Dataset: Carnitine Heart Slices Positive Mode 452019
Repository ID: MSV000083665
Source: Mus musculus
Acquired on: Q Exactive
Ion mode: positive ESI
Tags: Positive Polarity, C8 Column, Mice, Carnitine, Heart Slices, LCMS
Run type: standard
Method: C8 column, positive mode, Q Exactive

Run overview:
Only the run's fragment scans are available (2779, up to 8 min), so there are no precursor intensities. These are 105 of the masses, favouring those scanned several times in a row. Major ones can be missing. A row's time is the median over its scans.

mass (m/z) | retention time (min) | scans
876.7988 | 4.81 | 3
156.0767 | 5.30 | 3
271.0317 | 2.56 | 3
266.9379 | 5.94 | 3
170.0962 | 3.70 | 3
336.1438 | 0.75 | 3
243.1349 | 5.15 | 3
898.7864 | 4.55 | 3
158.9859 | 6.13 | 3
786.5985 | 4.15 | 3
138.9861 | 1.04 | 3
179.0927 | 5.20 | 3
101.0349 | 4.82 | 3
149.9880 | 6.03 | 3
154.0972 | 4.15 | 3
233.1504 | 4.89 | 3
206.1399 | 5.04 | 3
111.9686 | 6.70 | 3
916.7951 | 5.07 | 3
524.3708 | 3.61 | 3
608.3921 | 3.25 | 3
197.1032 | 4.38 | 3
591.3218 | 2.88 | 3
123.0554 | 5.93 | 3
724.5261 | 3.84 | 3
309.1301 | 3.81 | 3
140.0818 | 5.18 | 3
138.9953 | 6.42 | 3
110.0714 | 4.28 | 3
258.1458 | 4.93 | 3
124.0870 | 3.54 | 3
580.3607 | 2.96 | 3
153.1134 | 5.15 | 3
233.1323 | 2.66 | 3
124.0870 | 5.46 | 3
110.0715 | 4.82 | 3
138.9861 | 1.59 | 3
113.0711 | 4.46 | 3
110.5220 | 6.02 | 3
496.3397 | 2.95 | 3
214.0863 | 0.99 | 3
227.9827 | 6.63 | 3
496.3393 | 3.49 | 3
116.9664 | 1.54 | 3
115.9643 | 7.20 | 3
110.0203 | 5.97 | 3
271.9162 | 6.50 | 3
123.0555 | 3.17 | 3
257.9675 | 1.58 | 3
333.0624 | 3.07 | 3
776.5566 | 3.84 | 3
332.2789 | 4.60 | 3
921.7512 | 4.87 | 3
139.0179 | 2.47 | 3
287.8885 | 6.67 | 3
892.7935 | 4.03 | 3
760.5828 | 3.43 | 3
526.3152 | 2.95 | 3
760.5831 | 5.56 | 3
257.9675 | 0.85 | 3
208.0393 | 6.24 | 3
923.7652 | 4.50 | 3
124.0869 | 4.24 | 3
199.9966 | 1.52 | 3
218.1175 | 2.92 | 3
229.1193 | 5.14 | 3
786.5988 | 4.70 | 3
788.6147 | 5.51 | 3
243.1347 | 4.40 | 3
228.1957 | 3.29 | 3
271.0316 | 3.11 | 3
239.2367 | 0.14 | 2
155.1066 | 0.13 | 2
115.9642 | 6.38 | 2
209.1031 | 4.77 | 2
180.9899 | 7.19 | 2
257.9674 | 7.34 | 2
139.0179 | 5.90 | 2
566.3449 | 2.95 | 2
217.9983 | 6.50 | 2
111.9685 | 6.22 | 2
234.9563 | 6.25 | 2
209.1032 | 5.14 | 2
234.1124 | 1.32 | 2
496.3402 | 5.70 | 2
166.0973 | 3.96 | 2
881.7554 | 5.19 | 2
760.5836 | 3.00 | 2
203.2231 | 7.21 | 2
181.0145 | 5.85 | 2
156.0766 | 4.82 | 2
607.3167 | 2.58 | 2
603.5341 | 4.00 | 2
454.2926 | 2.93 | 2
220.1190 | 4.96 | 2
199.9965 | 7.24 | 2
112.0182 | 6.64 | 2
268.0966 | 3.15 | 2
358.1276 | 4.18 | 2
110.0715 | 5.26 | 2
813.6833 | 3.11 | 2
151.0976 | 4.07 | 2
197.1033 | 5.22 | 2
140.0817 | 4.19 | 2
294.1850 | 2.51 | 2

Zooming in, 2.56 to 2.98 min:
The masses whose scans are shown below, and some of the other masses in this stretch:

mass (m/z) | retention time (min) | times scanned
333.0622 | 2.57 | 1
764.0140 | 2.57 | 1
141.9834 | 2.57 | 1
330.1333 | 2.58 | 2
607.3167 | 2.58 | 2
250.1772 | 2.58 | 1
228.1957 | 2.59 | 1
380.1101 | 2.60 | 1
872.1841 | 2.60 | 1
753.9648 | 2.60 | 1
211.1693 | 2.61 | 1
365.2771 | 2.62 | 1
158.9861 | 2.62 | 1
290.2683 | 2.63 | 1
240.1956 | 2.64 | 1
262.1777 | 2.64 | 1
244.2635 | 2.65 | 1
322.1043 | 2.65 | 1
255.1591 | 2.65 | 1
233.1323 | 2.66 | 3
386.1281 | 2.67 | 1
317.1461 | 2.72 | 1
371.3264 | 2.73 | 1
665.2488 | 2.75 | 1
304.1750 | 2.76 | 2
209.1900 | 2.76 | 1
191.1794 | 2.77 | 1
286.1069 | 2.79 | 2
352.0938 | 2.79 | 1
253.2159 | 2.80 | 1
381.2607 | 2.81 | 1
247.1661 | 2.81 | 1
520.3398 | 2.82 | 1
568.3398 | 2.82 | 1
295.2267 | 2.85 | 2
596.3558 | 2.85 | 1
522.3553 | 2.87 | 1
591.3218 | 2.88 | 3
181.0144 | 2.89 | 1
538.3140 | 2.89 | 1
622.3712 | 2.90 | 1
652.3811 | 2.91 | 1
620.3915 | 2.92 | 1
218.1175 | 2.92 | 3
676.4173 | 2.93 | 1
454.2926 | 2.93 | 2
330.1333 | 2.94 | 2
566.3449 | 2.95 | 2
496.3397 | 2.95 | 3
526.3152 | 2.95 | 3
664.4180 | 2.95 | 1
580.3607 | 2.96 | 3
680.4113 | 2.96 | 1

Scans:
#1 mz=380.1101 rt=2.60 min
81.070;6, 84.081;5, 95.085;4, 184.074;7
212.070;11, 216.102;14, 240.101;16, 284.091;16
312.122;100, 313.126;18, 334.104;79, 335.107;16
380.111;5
By mass alone: 81.070 C6H9+.

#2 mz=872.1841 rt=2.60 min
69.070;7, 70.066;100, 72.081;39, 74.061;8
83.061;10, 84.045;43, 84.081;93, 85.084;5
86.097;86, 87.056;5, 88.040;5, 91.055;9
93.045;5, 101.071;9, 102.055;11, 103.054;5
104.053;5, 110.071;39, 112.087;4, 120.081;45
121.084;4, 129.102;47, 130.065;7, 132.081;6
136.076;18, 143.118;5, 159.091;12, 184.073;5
By mass alone: 159.091 C10H11N2+, 132.081 C9H10N+, 130.065 C9H8N+, 120.081 C8H10N+, 110.071 C5H8N3+, 103.054 C8H7+, 102.055 C4H8NO2+, 101.071 C4H9N2O+, 93.045 C5H5N2+, 91.055 C7H7+, 88.040 C3H6NO2+, 86.097 C5H12N+, 84.081 C5H10N+, 84.045 C4H6NO+, 83.061 C4H7N2+, 74.061 C3H8NO+, 72.081 C4H10N+, 70.066 C4H8N+, 69.070 C5H9+. Commonly read as 120.081 (phenylalanine immonium), 110.071 (histidine immonium), 84.081 (lysine or pipecolate immonium), though other structures fit.

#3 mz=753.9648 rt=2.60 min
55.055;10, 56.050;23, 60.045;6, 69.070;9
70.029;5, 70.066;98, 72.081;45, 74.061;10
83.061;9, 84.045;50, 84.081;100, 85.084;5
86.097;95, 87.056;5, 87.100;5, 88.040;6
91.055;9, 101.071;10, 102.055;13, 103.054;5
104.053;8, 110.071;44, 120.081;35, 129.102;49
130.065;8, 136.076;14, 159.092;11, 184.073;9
By mass alone: 159.092 C10H11N2+, 136.076 C8H10NO+, 130.065 C9H8N+, 120.081 C8H10N+, 110.071 C5H8N3+, 103.054 C8H7+, 102.055 C4H8NO2+, 101.071 C4H9N2O+, 91.055 C7H7+, 88.040 C3H6NO2+, 87.056 C3H7N2O+, 86.097 C5H12N+, 84.081 C5H10N+, 84.045 C4H6NO+, 83.061 C4H7N2+, 74.061 C3H8NO+, 72.081 C4H10N+, 70.066 C4H8N+, 69.070 C5H9+, 60.045 C2H6NO+, 56.050 C3H6N+, 55.055 C4H7+. Commonly read as 120.081 (phenylalanine immonium), 110.071 (histidine immonium), 84.081 (lysine or pipecolate immonium), though other structures fit.

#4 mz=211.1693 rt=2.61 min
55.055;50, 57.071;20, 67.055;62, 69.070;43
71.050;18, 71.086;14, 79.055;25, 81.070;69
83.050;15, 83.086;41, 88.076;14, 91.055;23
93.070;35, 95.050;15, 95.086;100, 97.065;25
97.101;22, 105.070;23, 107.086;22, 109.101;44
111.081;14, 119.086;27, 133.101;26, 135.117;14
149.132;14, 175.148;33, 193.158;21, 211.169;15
Likely the lipid FA 13:1;O (C13H24O3, [M+H-H2O]+). Confidence 0.73.
Peak assignments:
  55.055 = C4H7+ (C9H16O2 lost)
  57.071 = C4H9+ (C9H14O2 lost)
  67.055 = C5H7+ (C8H16O2 lost)
  69.070 = C5H9+ (C8H14O2 lost)
  71.050 = C4H7O+ (C9H16O lost)
  71.086 = C5H11+ (C8H12O2 lost)
  79.055 = C6H7+ (C7H16O2 lost)
  81.070 = C6H9+ (C7H14O2 lost)
  83.050 = C5H7O+ (C8H16O lost)
  83.086 = C6H11+ (C7H12O2 lost)
  91.055 = C7H7+
  93.070 = C7H9+ (C6H14O2 lost)
  95.050 = C6H7O+ (C7H16O lost)
  95.086 = C7H11+ (C6H12O2 lost)
  97.065 = C6H9O+ (C7H14O lost)
  97.101 = C7H13+ (C6H10O2 lost)
  105.070 = C8H9+
  107.086 = C8H11+ (C5H12O2 lost)
  109.101 = C8H13+ (C5H10O2 lost)
  111.081 = C7H11O+ (C6H12O lost)
  133.101 = C10H13+
  135.117 = C10H15+ (C3H8O2 lost)
  149.132 = C11H17+ (C2H6O2 lost)
  175.148 = C13H19+ (2 H2O lost)
  193.158 = C13H21O+ (H2O lost)
  211.169 = precursor

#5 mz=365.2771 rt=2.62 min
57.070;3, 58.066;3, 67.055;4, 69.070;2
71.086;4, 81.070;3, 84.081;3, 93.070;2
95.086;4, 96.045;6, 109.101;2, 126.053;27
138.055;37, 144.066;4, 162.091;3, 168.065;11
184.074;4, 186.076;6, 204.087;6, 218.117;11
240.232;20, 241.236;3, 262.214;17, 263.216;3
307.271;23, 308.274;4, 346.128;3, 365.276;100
Likely Lauramidopropyl betaine, CCCCCCCCCCCC(=O)NCCC[N+](C)(C)CC(=O)[O-] or a close isomer (C19H38N2O3, [M+Na]+). Confidence 0.90.
Peak assignments:
  57.070 = C4H9+
  58.066 = C3H8N+
  67.055 = C5H7+
  69.070 = C5H9+
  71.086 = C5H11+
  81.070 = C6H9+
  84.081 = C5H10N+
  93.070 = C7H9+
  95.086 = C7H11+
  96.045 = C5H6NO+
  109.101 = C8H13+
  126.053 = C4H9NNaO2+
  138.055 = C7H8NO2+
  144.066 = C6H10NO3+
  162.091 = C10H12NO+
  240.232 = C15H30NO+ (C4H8NNaO2 lost)
  365.276 = precursor

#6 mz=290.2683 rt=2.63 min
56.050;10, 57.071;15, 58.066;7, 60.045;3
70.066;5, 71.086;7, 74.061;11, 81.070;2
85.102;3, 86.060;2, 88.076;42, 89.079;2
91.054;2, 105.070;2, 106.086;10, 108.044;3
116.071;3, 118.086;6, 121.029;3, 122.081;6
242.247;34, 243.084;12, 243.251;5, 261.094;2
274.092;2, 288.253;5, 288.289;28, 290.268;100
Ion C16H36NO3+, likely [M+H]+ of C16H35NO3; structure open. Confidence 0.82. Class: Organonitrogen compounds.
Possible structures for C16H35NO3 [M+H]+ (probability):
  N,N-bis(2-hydroxyethyl)dodecan-1-amine oxide, CCCCCCCCCCCC[N+]([O-])(CCO)CCO 0.49
  none of these 0.51
Peak assignments:
  56.050 = C3H6N+
  57.071 = C4H9+
  58.066 = C3H8N+
  60.045 = C2H6NO+
  70.066 = C4H8N+
  71.086 = C5H11+
  74.061 = C3H8NO+
  81.070 = C6H9+
  85.102 = C6H13+
  86.060 = C4H8NO+
  88.076 = C4H10NO+
  91.054 = C7H7+
  105.070 = C8H9+
  106.086 = C4H12NO2+ (C12H24O lost)
  116.071 = C5H10NO2+
  118.086 = C5H12NO2+ (C11H24O lost)
  122.081 = C4H12NO3+ (C12H24 lost)
  290.268 = precursor

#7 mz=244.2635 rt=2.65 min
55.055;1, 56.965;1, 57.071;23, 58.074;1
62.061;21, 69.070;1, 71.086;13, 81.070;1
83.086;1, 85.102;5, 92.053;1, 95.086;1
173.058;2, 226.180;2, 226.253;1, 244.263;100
Ion C15H34NO+, likely [M+H]+ of C15H33NO; structure open. Confidence 0.97.
Possible structures for C15H33NO [M+H]+ (probability):
  2-(tridecan-2-ylamino)ethanol, CCCCCCCCCCCC(C)NCCO 0.15
  none of these 0.85
Peak assignments:
  57.071 = C4H9+ (C11H25NO lost)
  62.061 = C2H8NO+ (C13H26 lost)
  69.070 = C5H9+
  71.086 = C5H11+ (C10H23NO lost)
  81.070 = C6H9+
  85.102 = C6H13+ (C9H21NO lost)
  244.263 = precursor

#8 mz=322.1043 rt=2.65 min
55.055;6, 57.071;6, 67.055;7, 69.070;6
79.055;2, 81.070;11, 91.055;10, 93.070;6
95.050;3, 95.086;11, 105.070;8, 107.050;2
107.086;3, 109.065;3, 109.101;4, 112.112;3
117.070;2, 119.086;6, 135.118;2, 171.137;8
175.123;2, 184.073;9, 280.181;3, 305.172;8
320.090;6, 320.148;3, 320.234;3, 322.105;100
Ranked ion formulas (unconfirmed): C12H21NO7P+, score 0.10. By mass alone: 135.118 C10H15+, 119.086 C9H11+, 117.070 C9H9+, 112.112 C7H14N+, 109.101 C8H13+, 109.065 C7H9O+, 107.086 C8H11+, 107.050 C7H7O+, 105.070 C8H9+, 95.086 C7H11+, 95.050 C6H7O+, 93.070 C7H9+, 91.055 C7H7+, 81.070 C6H9+, 79.055 C6H7+, 69.070 C5H9+, 67.055 C5H7+, 57.071 C4H9+, 55.055 C4H7+. Commonly read as 91.055 (benzyl or tropylium), though other structures fit.

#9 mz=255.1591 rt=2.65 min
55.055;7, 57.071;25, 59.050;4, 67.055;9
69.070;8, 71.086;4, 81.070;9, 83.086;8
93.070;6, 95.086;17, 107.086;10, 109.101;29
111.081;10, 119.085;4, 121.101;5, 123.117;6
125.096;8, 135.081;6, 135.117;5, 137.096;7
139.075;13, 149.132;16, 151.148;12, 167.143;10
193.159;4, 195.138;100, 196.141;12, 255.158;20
The ion is C14H23O4+. Confidence 0.99.
Peak assignments:
  55.055 = C4H7+
  57.071 = C4H9+ (C10H14O4 lost)
  67.055 = C5H7+ (C9H16O4 lost)
  69.070 = C5H9+ (C9H14O4 lost)
  71.086 = C5H11+ (C9H12O4 lost)
  81.070 = C6H9+ (C8H14O4 lost)
  83.086 = C6H11+ (C8H12O4 lost)
  93.070 = C7H9+ (C7H14O4 lost)
  95.086 = C7H11+ (C7H12O4 lost)
  107.086 = C8H11+ (C6H12O4 lost)
  109.101 = C8H13+ (C6H10O4 lost)
  111.081 = C7H11O+ (C7H12O3 lost)
  119.085 = C9H11+ (C5H12O4 lost)
  121.101 = C9H13+ (C5H10O4 lost)
  123.117 = C9H15+ (C5H8O4 lost)
  125.096 = C8H13O+ (C6H10O3 lost)
  135.081 = C9H11O+ (C5H12O3 lost)
  135.117 = C10H15+ (C4H8O4 lost)
  137.096 = C9H13O+ (C5H10O3 lost)
  139.075 = C8H11O2+ (C6H12O2 lost)
  149.132 = C11H17+ (C3H6O4 lost)
  151.148 = C11H19+ (C3H4O4 lost)
  167.143 = C11H19O+ (C3H4O3 lost)
  193.159 = C13H21O+ (CH2O3 lost)
  195.138 = C12H19O2+ (C2H4O2 lost)
  255.158 = precursor

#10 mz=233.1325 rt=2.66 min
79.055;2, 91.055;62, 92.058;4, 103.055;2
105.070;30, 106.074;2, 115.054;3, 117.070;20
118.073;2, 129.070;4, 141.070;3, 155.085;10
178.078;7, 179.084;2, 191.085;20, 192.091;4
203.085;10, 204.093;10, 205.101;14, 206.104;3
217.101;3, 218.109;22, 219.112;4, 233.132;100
The ion is C18H17+. Possibly formed in the source. Confidence 1.00.
Peak assignments:
  91.055 = C7H7+ (C11H10 lost)
  105.070 = C8H9+ (C10H8 lost)
  115.054 = C9H7+ (C9H10 lost)
  117.070 = C9H9+ (C9H8 lost)
  129.070 = C10H9+ (C8H8 lost)
  141.070 = C11H9+ (C7H8 lost)
  155.085 = C12H11+ (C6H6 lost)
  178.078 = C14H10+•
  191.085 = C15H11+ (C3H6 lost)
  203.085 = C16H11+ (C2H6 lost)
  204.093 = C16H12+•
  205.101 = C16H13+ (C2H4 lost)
  217.101 = C17H13+ (CH4 lost)
  218.109 = C17H14+•
  233.132 = precursor

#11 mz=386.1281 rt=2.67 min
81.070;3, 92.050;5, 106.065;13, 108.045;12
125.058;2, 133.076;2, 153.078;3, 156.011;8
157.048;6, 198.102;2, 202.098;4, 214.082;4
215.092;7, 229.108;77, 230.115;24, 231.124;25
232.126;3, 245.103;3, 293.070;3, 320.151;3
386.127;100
Ion C18H20N5O3S+, likely [M+H]+ of C18H19N5O3S; structure open. Confidence 0.98.
Possible structures for C18H19N5O3S [M+H]+ (probability):
  COc1cc(NS(=O)(=O)c2ccc(N)cc2)nc(N(C)c2ccccc2)n1 (in silico) 0.10
  none of these 0.90
Peak assignments:
  92.050 = C6H6N+
  106.065 = C7H8N+
  108.045 = C6H6NO+
  156.011 = C6H6NO2S+
  202.098 = C11H12N3O+ (C7H8N2O2S lost)
  229.108 = C12H13N4O+ (C6H7NO2S lost)
  386.127 = precursor

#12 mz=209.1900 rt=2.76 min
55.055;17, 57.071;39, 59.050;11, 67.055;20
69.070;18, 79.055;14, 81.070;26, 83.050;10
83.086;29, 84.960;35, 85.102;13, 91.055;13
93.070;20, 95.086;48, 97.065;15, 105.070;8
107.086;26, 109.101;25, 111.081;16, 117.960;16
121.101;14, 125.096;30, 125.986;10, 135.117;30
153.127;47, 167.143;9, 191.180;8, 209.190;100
The ion is C14H25O+. Confidence 1.00.
Peak assignments:
  55.055 = C4H7+ (C10H18O lost)
  57.071 = C4H9+ (C10H16O lost)
  59.050 = C3H7O+ (C11H18 lost)
  67.055 = C5H7+ (C9H18O lost)
  69.070 = C5H9+ (C9H16O lost)
  79.055 = C6H7+ (C8H18O lost)
  81.070 = C6H9+ (C8H16O lost)
  83.050 = C5H7O+ (C9H18 lost)
  83.086 = C6H11+ (C8H14O lost)
  85.102 = C6H13+ (C8H12O lost)
  91.055 = C7H7+
  93.070 = C7H9+ (C7H16O lost)
  95.086 = C7H11+ (C7H14O lost)
  97.065 = C6H9O+ (C8H16 lost)
  105.070 = C8H9+
  107.086 = C8H11+ (C6H14O lost)
  109.101 = C8H13+ (C6H12O lost)
  111.081 = C7H11O+ (C7H14 lost)
  121.101 = C9H13+ (C5H12O lost)
  125.096 = C8H13O+ (C6H12 lost)
  135.117 = C10H15+ (C4H10O lost)
  153.127 = C10H17O+ (C4H8 lost)
  167.143 = C11H19O+ (C3H6 lost)
  191.180 = C14H23+ (H2O lost)
  209.190 = precursor

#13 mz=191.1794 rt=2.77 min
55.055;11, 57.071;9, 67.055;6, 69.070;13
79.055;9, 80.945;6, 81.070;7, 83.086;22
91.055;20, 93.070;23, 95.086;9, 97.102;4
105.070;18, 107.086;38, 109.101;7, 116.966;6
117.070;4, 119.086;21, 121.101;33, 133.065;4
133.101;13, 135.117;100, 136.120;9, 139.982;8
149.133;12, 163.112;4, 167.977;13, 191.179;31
The ion is C14H23+. Possibly formed in the source. Confidence 1.00.
Peak assignments:
  55.055 = C4H7+ (C10H16 lost)
  57.071 = C4H9+ (C10H14 lost)
  67.055 = C5H7+ (C9H16 lost)
  69.070 = C5H9+ (C9H14 lost)
  79.055 = C6H7+ (C8H16 lost)
  81.070 = C6H9+ (C8H14 lost)
  83.086 = C6H11+ (C8H12 lost)
  91.055 = C7H7+ (C7H16 lost)
  93.070 = C7H9+ (C7H14 lost)
  95.086 = C7H11+ (C7H12 lost)
  105.070 = C8H9+ (C6H14 lost)
  107.086 = C8H11+ (C6H12 lost)
  109.101 = C8H13+ (C6H10 lost)
  119.086 = C9H11+ (C5H12 lost)
  121.101 = C9H13+ (C5H10 lost)
  133.101 = C10H13+ (C4H10 lost)
  135.117 = C10H15+ (C4H8 lost)
  149.133 = C11H17+ (C3H6 lost)
  191.179 = precursor

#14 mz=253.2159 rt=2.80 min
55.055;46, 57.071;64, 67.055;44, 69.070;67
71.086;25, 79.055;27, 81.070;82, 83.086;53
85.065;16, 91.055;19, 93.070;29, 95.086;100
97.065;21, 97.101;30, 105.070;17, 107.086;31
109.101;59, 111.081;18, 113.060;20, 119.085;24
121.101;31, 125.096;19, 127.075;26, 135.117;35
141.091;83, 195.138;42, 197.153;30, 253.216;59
The ion is C16H29O2+. Confidence 1.00.
Peak assignments:
  55.055 = C4H7+ (C12H22O2 lost)
  57.071 = C4H9+ (C12H20O2 lost)
  67.055 = C5H7+ (C11H22O2 lost)
  69.070 = C5H9+ (C11H20O2 lost)
  71.086 = C5H11+ (C11H18O2 lost)
  79.055 = C6H7+ (C10H22O2 lost)
  81.070 = C6H9+ (C10H20O2 lost)
  83.086 = C6H11+ (C10H18O2 lost)
  85.065 = C5H9O+ (C11H20O lost)
  91.055 = C7H7+
  93.070 = C7H9+ (C9H20O2 lost)
  95.086 = C7H11+ (C9H18O2 lost)
  97.065 = C6H9O+ (C10H20O lost)
  97.101 = C7H13+ (C9H16O2 lost)
  105.070 = C8H9+
  107.086 = C8H11+ (C8H18O2 lost)
  109.101 = C8H13+ (C8H16O2 lost)
  111.081 = C7H11O+ (C9H18O lost)
  113.060 = C6H9O2+ (C10H20 lost)
  119.085 = C9H11+
  121.101 = C9H13+ (C7H16O2 lost)
  125.096 = C8H13O+ (C8H16O lost)
  127.075 = C7H11O2+ (C9H18 lost)
  135.117 = C10H15+ (C6H14O2 lost)
  141.091 = C8H13O2+ (C8H16 lost)
  195.138 = C12H19O2+ (C4H10 lost)
  197.153 = C12H21O2+ (C4H8 lost)
  253.216 = precursor

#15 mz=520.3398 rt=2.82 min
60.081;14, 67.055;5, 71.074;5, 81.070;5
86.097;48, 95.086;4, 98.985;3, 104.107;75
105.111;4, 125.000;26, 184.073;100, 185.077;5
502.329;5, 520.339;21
Level 3: LPC 18:2 | C26H50NO7P | [M+H]+.
Peak assignments:
  60.081 = C3H10N+
  67.055 = C5H7+
  81.070 = C6H9+
  86.097 = C5H12N+
  104.107 = C5H14NO+
  125.000 = C2H6O4P+
  184.073 = C5H15NO4P+
  502.329 = C26H49NO6P+ (H2O lost)
  520.339 = precursor

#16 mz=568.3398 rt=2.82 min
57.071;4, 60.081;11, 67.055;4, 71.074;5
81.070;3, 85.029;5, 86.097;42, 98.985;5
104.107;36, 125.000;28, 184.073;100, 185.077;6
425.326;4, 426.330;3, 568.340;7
Fragments are those of a lysophosphatidylcholine. Mass fits LPC 22:6, C30H50NO7P, as [M+H]+.
Peak assignments:
  60.081 = C3H10N+
  85.029 = C4H5O2+
  86.097 = C5H12N+
  98.985 = H4O4P+
  104.107 = C5H14NO+
  125.000 = C2H6O4P+
  184.073 = C5H15NO4P+
  568.340 = precursor

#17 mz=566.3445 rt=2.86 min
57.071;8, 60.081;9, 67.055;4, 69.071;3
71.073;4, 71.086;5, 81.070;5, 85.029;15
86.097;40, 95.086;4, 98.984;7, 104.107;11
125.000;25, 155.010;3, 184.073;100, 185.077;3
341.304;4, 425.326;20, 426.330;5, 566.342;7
The ion is C27H53NO9P+. Confidence 0.92. Class: Glycerophospholipids.
Peak assignments:
  57.071 = C4H9+
  60.081 = C3H10N+
  67.055 = C5H7+
  71.086 = C5H11+
  81.070 = C6H9+
  85.029 = C4H5O2+
  86.097 = C5H12N+
  98.984 = H4O4P+
  104.107 = C5H14NO+
  125.000 = C2H6O4P+
  184.073 = C5H15NO4P+
  425.326 = C25H45O5+ (C2H8NO4P lost)
  566.342 = precursor

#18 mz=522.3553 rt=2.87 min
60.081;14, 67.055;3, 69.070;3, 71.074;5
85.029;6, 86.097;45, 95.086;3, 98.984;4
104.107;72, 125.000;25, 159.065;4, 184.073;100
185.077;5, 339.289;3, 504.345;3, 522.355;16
Level 3: LPC 18:1 | C26H52NO7P | [M+H]+.
Peak assignments:
  60.081 = C3H10N+
  85.029 = C4H5O2+
  86.097 = C5H12N+
  98.984 = H4O4P+
  104.107 = C5H14NO+
  125.000 = C2H6O4P+
  159.065 = C7H11O4+
  184.073 = C5H15NO4P+
  522.355 = precursor

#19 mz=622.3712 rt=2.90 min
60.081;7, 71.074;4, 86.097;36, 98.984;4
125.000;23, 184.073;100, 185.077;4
The ion is C30H57NO10P+. Confidence 0.97. Class: Glycerophospholipids.
Peak assignments:
  60.081 = C3H10N+
  86.097 = C5H12N+
  98.984 = H4O4P+
  125.000 = C2H6O4P+
  184.073 = C5H15NO4P+

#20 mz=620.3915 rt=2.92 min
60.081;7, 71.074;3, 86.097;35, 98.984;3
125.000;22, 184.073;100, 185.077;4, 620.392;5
The ion is C31H59NO9P+. Confidence 0.99. Class: Glycerophospholipids.
Peak assignments:
  60.081 = C3H10N+
  86.097 = C5H12N+
  125.000 = C2H6O4P+
  184.073 = C5H15NO4P+
  620.392 = precursor

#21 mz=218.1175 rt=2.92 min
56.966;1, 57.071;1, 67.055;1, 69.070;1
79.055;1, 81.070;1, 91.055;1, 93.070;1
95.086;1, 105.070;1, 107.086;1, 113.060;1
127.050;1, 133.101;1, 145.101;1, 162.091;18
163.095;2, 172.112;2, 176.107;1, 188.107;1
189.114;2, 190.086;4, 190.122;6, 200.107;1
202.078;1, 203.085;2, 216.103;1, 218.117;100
The ion is C13H16NO2+. Confidence 1.00.
Peak assignments:
  57.071 = C4H9+ (C9H7NO2 lost)
  79.055 = C6H7+ (C7H9NO2 lost)
  81.070 = C6H9+ (C7H7NO2 lost)
  91.055 = C7H7+ (C6H9NO2 lost)
  133.101 = C10H13+ (C3H3NO2 lost)
  162.091 = C10H12NO+ (C3H4O lost)
  172.112 = C12H14N+ (CH2O2 lost)
  188.107 = C12H14NO+ (CH2O lost)
  189.114 = C12H15NO+•
  190.086 = C11H12NO2+ (C2H4 lost)
  190.122 = C12H16NO+ (CO lost)
  200.107 = C13H14NO+ (H2O lost)
  218.117 = precursor

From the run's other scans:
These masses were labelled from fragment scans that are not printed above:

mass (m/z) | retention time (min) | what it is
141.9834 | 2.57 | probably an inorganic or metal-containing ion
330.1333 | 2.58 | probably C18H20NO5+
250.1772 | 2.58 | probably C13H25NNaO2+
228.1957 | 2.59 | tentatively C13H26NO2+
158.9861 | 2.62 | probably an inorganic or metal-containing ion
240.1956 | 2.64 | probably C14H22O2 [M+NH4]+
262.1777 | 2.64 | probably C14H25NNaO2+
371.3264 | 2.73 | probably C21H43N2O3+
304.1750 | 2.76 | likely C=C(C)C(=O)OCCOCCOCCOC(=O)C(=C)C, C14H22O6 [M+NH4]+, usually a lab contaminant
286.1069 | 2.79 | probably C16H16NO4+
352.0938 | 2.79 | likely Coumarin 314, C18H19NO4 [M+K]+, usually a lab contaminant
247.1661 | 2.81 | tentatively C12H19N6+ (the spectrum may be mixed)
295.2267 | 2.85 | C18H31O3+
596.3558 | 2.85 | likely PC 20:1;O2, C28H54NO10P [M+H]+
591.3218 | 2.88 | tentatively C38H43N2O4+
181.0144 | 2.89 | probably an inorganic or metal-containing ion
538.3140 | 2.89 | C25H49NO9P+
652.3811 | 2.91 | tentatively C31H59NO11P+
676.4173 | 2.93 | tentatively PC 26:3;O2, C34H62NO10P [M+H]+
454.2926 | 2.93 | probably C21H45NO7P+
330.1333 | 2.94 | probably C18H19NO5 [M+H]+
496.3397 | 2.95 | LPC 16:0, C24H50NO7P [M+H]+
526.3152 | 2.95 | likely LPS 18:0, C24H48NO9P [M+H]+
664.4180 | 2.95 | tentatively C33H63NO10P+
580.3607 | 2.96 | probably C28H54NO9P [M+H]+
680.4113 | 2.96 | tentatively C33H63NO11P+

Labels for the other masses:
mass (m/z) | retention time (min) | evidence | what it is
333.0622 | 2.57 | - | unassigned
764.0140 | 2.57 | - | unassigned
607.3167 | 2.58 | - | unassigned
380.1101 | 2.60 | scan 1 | unassigned
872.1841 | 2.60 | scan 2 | unassigned
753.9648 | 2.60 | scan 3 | unassigned
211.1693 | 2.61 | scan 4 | likely FA 13:1;O, C13H24O3 [M+H-H2O]+
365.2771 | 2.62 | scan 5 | likely Lauramidopropyl betaine or an isomer, C19H38N2O3 [M+Na]+, usually a lab contaminant
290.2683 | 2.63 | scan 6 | probably C16H35NO3 [M+H]+
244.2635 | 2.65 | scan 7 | probably C15H33NO [M+H]+
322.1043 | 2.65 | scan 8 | unassigned
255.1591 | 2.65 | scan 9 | C14H23O4+
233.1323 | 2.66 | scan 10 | C18H17+
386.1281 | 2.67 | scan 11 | probably C18H19N5O3S [M+H]+
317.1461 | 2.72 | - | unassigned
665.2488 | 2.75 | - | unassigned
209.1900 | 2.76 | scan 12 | C14H25O+
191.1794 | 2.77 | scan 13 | C14H23+
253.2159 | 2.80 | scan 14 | C16H29O2+
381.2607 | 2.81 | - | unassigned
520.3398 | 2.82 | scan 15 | LPC 18:2, C26H50NO7P [M+H]+
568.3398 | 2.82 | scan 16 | LPC 22:6, C30H50NO7P [M+H]+
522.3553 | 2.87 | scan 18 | LPC 18:1, C26H52NO7P [M+H]+
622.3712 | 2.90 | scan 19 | C30H57NO10P+
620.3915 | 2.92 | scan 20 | C31H59NO9P+
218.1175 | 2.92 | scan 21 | C13H16NO2+
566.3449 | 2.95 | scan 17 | C27H53NO9P+